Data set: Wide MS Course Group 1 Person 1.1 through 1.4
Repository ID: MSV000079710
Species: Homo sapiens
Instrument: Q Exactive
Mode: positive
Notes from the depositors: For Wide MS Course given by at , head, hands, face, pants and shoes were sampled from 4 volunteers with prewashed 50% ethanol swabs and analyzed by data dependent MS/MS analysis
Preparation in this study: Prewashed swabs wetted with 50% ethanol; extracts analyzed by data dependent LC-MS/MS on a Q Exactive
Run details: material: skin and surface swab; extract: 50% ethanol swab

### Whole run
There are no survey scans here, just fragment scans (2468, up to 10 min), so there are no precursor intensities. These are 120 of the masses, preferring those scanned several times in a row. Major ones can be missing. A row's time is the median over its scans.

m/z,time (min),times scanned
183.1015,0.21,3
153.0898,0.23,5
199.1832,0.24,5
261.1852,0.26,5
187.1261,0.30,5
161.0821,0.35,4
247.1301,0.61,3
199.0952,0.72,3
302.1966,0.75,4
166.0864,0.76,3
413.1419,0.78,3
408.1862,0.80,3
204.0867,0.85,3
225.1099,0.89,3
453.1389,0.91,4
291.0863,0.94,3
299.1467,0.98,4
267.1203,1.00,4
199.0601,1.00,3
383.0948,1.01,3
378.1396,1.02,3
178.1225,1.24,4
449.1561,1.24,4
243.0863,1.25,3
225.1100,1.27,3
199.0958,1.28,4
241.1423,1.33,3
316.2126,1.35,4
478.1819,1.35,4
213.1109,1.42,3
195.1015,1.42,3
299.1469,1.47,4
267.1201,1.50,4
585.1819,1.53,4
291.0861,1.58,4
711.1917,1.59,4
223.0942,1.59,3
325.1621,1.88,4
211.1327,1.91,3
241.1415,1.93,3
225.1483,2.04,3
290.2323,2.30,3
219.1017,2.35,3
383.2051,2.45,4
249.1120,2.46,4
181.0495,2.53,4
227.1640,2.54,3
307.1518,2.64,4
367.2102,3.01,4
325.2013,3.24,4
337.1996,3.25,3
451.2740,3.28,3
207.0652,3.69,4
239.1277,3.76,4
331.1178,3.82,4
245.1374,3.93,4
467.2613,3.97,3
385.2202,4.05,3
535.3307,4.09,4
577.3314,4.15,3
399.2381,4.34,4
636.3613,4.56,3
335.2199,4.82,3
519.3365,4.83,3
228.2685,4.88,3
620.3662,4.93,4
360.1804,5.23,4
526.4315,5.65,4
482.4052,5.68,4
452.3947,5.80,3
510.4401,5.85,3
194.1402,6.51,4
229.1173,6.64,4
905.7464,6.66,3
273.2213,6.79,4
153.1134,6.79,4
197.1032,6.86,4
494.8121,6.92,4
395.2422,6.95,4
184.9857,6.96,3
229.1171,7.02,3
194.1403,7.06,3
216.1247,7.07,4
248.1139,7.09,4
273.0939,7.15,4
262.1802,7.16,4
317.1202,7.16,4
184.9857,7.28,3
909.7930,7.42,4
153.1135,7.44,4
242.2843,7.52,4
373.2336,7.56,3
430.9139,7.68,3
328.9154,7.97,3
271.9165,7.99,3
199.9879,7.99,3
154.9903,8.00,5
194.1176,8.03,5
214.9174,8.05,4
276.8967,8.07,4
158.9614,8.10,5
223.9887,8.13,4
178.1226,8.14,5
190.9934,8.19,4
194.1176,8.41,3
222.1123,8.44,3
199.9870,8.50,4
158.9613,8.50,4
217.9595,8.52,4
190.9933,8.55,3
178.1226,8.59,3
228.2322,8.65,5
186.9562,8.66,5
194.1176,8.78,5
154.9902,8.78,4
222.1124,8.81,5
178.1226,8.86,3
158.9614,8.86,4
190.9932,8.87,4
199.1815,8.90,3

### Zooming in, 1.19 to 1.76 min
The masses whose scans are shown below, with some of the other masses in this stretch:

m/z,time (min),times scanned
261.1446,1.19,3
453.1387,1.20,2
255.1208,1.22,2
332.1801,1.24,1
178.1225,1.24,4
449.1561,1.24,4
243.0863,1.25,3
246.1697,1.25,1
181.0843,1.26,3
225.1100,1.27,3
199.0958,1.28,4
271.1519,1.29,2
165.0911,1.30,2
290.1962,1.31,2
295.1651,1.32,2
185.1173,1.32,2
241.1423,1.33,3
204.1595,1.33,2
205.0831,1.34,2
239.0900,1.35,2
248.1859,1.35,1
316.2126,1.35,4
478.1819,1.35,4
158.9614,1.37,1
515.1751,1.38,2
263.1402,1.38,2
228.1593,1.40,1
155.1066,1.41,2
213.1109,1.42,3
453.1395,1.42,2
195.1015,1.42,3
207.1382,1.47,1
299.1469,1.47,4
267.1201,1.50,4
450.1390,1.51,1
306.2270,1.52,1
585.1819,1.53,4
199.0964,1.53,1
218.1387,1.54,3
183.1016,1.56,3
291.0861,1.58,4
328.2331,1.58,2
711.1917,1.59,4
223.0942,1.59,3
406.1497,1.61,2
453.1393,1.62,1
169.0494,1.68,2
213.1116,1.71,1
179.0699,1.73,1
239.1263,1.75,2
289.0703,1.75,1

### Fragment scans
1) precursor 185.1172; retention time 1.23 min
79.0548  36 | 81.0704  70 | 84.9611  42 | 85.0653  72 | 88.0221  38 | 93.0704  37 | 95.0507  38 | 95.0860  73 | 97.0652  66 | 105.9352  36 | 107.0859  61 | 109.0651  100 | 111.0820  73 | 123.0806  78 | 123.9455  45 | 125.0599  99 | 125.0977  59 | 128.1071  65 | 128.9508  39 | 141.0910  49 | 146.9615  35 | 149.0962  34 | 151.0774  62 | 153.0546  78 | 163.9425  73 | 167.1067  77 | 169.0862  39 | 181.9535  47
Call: The ion is C10H17O3+.

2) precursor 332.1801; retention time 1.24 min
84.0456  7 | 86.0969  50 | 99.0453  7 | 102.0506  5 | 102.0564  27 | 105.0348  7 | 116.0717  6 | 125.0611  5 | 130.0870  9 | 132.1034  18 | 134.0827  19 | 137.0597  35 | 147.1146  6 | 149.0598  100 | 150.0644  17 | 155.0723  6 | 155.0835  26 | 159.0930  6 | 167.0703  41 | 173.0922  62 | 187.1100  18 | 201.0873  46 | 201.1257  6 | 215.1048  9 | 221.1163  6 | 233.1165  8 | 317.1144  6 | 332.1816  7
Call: Best ion formula, uncertain: C14H26N3O6+. Confidence 0.56.
Assigned peaks: m/z 332.1816 precursor; m/z 201.0873 C8H13N2O4+; m/z 187.1100 C11H13N3+•; m/z 173.0922 C7H13N2O3+; m/z 167.0703 C9H11O3+; m/z 149.0598 C9H9O2+; m/z 137.0597 C8H9O2+; m/z 130.0870 C6H12NO2+; m/z 86.0969 C5H12N+

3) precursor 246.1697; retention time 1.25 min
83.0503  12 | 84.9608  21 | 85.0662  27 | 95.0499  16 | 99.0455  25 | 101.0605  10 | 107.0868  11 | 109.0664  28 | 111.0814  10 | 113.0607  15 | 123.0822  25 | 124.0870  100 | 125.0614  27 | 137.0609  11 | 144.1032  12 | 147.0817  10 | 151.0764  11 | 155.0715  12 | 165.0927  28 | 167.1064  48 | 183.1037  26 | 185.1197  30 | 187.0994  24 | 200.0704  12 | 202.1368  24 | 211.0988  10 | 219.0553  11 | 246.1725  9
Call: Best ion formula, uncertain: C12H24NO4+.

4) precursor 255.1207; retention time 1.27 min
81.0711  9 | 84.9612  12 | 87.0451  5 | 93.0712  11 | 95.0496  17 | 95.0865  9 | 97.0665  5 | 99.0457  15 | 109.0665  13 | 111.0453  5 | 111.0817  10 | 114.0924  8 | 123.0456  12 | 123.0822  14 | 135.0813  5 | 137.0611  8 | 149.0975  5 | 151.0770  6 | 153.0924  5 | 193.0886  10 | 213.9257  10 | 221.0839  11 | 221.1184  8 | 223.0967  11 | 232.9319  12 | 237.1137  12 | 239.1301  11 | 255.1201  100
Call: Best ion formula, uncertain: C11H20NaO5+. The call may need more than this one scan.

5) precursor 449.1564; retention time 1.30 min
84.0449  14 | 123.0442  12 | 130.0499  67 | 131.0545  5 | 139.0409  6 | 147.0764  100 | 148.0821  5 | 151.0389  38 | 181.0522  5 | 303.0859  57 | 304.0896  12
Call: Ion C21H25N2O9+, likely [M+H]+ of C21H24N2O9; structure open. Confidence 0.88.
Possible structures for C21H24N2O9 [M+H]+ (probability): NC(=O)CCC(NCc1c(O)cc(O)c2c1OC(c1ccc(O)c(O)c1)C(O)C2)C(=O)O (in silico) (15%); something else (85%)
Assigned peaks: m/z 303.0859 C16H15O6+; m/z 151.0389 C8H7O3+; m/z 147.0764 C5H11N2O3+; m/z 130.0499 C5H8NO3+; m/z 123.0442 C7H7O2+; m/z 84.0449 C4H6NO+

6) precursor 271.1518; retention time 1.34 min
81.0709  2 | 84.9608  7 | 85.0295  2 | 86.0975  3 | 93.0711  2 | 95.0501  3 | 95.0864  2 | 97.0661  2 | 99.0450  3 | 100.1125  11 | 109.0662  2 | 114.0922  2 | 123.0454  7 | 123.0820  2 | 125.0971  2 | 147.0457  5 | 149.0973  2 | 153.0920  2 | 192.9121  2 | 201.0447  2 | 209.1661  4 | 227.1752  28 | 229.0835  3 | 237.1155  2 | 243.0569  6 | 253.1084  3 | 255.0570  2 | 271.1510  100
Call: Small ions: 100.1125 C6H14N+, 95.0864 C7H11+.

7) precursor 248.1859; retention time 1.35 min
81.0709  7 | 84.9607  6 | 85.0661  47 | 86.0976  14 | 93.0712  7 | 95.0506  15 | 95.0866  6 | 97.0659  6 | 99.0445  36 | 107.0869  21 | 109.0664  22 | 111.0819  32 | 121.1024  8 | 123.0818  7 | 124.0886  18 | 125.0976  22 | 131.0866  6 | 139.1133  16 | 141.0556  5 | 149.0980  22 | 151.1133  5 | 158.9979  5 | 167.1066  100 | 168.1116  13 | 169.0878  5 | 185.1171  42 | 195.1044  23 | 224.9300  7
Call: Ion C12H26NO4+, likely [M+NH4]+ of C12H22O4; structure open.

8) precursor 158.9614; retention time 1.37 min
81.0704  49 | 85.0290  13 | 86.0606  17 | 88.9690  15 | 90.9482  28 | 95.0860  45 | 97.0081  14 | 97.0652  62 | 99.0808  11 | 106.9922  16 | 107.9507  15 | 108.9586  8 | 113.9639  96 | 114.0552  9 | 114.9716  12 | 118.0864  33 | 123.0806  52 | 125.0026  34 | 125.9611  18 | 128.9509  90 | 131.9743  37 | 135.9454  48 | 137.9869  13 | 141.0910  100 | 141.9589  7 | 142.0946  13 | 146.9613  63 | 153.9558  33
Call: Reads as salt cluster ion. Confidence 0.80.

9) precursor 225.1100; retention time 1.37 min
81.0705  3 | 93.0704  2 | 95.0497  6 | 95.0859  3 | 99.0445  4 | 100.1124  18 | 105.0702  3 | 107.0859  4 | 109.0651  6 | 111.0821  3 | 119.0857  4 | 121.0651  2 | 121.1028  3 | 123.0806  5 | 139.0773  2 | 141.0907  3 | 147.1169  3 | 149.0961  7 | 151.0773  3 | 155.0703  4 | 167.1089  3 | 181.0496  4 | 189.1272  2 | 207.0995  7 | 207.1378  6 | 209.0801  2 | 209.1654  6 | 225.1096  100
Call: Best ion formula, uncertain: C10H18NaO4+. Confidence 0.74.
Assigned peaks: m/z 225.1096 precursor; m/z 207.0995 C10H16NaO3+ loss of H2O; m/z 155.0703 C8H11O3+; m/z 149.0961 C10H13O+; m/z 141.0907 C8H13O2+ loss of C2H5NaO2; m/z 121.0651 C8H9O+; m/z 119.0857 C9H11+; m/z 109.0651 C7H9O+; m/z 107.0859 C8H11+; m/z 105.0702 C8H9+; m/z 99.0445 C5H7O2+; m/z 95.0859 C7H11+; m/z 95.0497 C6H7O+; m/z 93.0704 C7H9+; m/z 81.0705 C6H9+

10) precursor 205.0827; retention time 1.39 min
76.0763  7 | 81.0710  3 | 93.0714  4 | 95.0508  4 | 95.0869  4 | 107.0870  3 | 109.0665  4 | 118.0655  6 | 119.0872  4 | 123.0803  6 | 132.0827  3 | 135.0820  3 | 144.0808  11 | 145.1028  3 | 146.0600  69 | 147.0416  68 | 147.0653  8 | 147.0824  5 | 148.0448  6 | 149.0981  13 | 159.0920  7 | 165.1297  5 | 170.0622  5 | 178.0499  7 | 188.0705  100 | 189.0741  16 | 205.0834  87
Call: Best ion formula, uncertain: C10H14NaO3+. Much of the strong signal is not assigned to this ion.

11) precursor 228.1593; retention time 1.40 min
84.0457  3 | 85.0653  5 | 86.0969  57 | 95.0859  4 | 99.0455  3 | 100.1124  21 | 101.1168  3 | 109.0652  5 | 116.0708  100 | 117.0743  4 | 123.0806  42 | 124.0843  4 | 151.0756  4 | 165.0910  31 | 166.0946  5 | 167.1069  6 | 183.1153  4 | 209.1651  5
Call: Ion C12H22NO3+, likely [M+H]+ of C12H21NO3; structure open. Confidence 0.74.
Assigned peaks: m/z 167.1069 C10H15O2+ loss of C2H7NO; m/z 165.0910 C10H13O2+; m/z 151.0756 C9H11O2+; m/z 116.0708 C5H10NO2+; m/z 109.0652 C7H9O+; m/z 100.1124 C6H14N+; m/z 95.0859 C7H11+; m/z 86.0969 C5H12N+; m/z 85.0653 C5H9O+

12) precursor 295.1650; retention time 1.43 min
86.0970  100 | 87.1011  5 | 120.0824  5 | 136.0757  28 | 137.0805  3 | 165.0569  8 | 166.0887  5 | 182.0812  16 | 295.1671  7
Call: [M+H]+ of C15H22N2O4; a weak lead is H-Leu-Tyr-OH, CC(C)CC(N)C(=O)NC(Cc1ccc(O)cc1)C(=O)O or something close to it. Confidence 0.63. Class: Carboxylic acids and derivatives.
Assigned peaks: m/z 295.1671 precursor; m/z 182.0812 C9H12NO3+; m/z 136.0757 C8H10NO+; m/z 86.0970 C5H12N+

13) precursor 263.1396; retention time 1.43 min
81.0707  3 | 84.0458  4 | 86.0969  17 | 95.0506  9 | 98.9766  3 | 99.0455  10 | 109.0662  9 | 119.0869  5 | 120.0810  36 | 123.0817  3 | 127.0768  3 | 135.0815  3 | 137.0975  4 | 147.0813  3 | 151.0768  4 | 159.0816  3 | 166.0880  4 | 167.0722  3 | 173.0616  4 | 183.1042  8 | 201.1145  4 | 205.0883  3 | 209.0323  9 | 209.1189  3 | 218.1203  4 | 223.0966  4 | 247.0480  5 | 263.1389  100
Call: Best ion formula, uncertain: C14H19N2O3+. This scan alone may not settle the call.

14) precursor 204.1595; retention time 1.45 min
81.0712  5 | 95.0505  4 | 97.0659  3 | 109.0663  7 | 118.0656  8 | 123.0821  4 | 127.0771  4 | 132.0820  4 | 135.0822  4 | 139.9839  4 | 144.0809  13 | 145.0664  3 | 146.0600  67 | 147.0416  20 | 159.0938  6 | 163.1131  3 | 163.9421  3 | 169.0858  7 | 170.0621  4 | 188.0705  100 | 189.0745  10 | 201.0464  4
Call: Best ion formula, uncertain: C10H22NO3+. The call may need more than this one scan. Much of the strong signal is not assigned to this ion.

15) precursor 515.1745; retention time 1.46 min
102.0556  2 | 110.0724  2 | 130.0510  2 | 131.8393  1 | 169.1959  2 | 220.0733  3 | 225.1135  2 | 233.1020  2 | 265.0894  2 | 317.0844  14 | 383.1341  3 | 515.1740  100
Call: Best ion formula, uncertain: C21H32NaO13+. Confidence 0.67.
Assigned peaks: m/z 515.1740 precursor; m/z 383.1341 C18H23O9+; m/z 317.0844 C11H18NaO9+; m/z 265.0894 C8H18NaO8+; m/z 233.1020 C10H17O6+; m/z 220.0733 C12H12O4+•; m/z 169.1959 C12H25+

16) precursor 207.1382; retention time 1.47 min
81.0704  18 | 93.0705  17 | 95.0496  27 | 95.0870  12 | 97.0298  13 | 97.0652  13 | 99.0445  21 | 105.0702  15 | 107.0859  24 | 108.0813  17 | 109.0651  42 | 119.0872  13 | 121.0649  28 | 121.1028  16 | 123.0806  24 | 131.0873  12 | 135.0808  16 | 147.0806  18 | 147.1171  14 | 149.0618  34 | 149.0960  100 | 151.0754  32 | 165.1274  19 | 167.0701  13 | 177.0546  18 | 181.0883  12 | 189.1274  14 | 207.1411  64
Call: Mass differences fit H2O to 189.1274, C2H2O to 165.1274, C4H8 to 151.0754, C2H4O2 to 147.1171. Small ions: 147.1171 C11H15+, 121.0649 C8H9O+, 109.0651 C7H9O+, 107.0859 C8H11+, 105.0702 C8H9+, 99.0445 C5H7O2+, 97.0652 C6H9O+, 95.0496 C6H7O+, 93.0705 C7H9+, 81.0704 C6H9+.

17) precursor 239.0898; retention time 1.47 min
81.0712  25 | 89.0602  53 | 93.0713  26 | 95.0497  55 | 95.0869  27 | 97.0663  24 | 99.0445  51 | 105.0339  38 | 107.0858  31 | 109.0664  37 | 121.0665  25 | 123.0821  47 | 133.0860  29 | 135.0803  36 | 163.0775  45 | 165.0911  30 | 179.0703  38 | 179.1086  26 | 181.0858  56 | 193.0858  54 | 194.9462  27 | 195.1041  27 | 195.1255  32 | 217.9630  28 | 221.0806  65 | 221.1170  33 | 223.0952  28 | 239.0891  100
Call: Best ion formula, uncertain: C10H16NaO5+. This ion alone may not settle the call.

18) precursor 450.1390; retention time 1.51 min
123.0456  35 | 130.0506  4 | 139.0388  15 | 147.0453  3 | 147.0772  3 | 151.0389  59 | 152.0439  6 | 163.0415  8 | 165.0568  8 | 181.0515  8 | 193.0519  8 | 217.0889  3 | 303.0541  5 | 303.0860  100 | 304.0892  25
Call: Best ion formula, uncertain: C21H24NO10+. Confidence 0.52.
Assigned peaks: m/z 303.0860 C16H15O6+; m/z 151.0389 C8H7O3+; m/z 139.0388 C7H7O3+; m/z 130.0506 C5H8NO3+

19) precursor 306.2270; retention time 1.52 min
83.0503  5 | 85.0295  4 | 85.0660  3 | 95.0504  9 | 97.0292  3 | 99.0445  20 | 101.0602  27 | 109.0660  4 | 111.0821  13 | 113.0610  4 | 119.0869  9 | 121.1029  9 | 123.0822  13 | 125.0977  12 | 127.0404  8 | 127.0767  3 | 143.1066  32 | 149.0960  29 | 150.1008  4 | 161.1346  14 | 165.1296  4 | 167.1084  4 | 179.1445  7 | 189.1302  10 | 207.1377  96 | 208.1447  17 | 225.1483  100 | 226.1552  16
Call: Ranked ion formulas (unconfirmed): C15H32NO5+, score 0.62. If C15H32NO5+: peaks explained: 225.1483 C13H21O3+, 207.1377 C13H19O2+, 149.0960 C10H13O+, 143.1066 C8H15O2+, 101.0602 C5H9O2+, 99.0445 C5H7O2+.

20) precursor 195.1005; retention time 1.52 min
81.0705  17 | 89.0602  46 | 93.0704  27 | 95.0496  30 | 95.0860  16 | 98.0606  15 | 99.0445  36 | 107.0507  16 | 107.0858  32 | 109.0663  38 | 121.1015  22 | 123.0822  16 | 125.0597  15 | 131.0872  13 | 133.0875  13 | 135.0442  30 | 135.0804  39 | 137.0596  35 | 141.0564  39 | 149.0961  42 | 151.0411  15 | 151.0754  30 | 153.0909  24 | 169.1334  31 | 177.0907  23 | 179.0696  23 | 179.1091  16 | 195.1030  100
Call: Mass differences fit H2O to 177.0907, C2H2O to 153.0909, CH2O2 to 149.0961. Small ions: 125.0597 C7H9O2+, 121.1015 C9H13+, 107.0858 C8H11+, 99.0445 C5H7O2+, 95.0860 C7H11+, 95.0496 C6H7O+, 93.0704 C7H9+, 89.0602 C4H9O2+, 81.0705 C6H9+.

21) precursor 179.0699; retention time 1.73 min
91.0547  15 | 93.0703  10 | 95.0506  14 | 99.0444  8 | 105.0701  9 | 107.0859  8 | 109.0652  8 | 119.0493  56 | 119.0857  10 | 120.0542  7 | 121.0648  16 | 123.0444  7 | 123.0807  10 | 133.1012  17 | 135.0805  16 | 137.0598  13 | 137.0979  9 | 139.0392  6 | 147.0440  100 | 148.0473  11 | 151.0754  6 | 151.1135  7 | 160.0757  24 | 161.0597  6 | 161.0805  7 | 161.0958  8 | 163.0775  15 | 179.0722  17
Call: [M+H]+ of C10H10O3; a weak lead is Methyl 4-hydroxycinnamate, COC(=O)C=Cc1ccc(O)cc1 or something close to it. Confidence 0.52.
Possible structures for C10H10O3 [M+H]+ (probability): Methyl 4-hydroxycinnamate, COC(=O)C=Cc1ccc(O)cc1 (38%); Coniferyl aldehyde, COc1cc(C=CC=O)ccc1O (7%); something else (55%)
Assigned peaks: m/z 179.0722 precursor; m/z 161.0597 C10H9O2+ loss of H2O; m/z 151.0754 C9H11O2+ loss of CO; m/z 147.0440 C9H7O2+ loss of CH4O; m/z 139.0392 C7H7O3+ loss of C3H4; m/z 137.0598 C8H9O2+ loss of C2H2O; m/z 123.0444 C7H7O2+ loss of C3H4O; m/z 121.0648 C8H9O+ loss of C2H2O2; m/z 119.0493 C8H7O+ loss of C2H4O2; m/z 109.0652 C7H9O+ loss of C3H2O2; m/z 107.0859 C8H11+ loss of C2O3; m/z 105.0701 C8H9+ loss of C2H2O3; m/z 99.0444 C5H7O2+ loss of C5H4O; m/z 93.0703 C7H9+ loss of C3H2O3; m/z 91.0547 C7H7+ loss of C3H4O3

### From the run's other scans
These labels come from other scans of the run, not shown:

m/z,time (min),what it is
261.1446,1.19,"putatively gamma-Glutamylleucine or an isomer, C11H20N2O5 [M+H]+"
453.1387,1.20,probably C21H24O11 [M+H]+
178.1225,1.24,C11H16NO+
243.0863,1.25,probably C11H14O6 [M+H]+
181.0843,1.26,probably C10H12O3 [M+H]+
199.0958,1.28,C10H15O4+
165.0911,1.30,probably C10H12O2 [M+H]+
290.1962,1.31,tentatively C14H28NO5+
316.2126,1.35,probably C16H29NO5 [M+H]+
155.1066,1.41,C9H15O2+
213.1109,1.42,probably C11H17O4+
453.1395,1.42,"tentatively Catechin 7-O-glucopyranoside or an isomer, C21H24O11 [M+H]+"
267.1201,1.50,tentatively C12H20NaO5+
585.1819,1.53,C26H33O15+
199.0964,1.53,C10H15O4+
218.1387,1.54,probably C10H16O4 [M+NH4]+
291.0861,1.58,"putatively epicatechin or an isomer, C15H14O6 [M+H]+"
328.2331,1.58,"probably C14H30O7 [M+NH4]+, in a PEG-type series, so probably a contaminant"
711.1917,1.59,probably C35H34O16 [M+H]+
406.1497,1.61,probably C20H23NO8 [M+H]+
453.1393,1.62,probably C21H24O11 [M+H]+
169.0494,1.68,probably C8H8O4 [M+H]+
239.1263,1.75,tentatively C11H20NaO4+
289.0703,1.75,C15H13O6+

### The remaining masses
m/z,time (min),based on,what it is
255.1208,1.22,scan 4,tentatively C11H20NaO5+
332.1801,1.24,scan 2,tentatively C14H26N3O6+
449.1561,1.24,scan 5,probably C21H24N2O9 [M+H]+
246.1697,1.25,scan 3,tentatively C12H24NO4+
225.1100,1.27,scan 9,tentatively C10H18NaO4+
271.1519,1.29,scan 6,no label
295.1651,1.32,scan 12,"tentatively H-Leu-Tyr-OH or an isomer, C15H22N2O4 [M+H]+"
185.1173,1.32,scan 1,probably C10H17O3+
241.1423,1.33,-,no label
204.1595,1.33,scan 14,tentatively C10H22NO3+ (the spectrum may be mixed)
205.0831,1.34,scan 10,tentatively C10H14NaO3+ (the spectrum may be mixed)
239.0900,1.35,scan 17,tentatively C10H16NaO5+
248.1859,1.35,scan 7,probably C12H22O4 [M+NH4]+
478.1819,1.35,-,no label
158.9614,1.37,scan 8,probably a salt cluster ion
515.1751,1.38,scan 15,tentatively C21H32NaO13+
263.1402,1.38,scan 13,tentatively C14H19N2O3+
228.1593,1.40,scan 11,probably C12H21NO3 [M+H]+
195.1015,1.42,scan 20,no label
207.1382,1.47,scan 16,no label
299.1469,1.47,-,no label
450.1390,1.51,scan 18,tentatively C21H24NO10+
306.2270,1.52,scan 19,no label
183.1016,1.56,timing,probably [M+H-H2O]+ of the molecule that gives 218.1387 (C10H16O4)
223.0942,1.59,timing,probably [M+Na]+ of the molecule that gives 218.1387 (C10H16O4)
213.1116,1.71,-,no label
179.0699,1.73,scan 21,"tentatively Methyl 4-hydroxycinnamate or an isomer, C10H10O3 [M+H]+"

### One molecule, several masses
- At 1.54 min, 3 masses probably come from one molecule, C10H16O4: 218.1387 [M+NH4]+, 223.0942 [M+Na]+ and 183.1016 [M+H-H2O]+.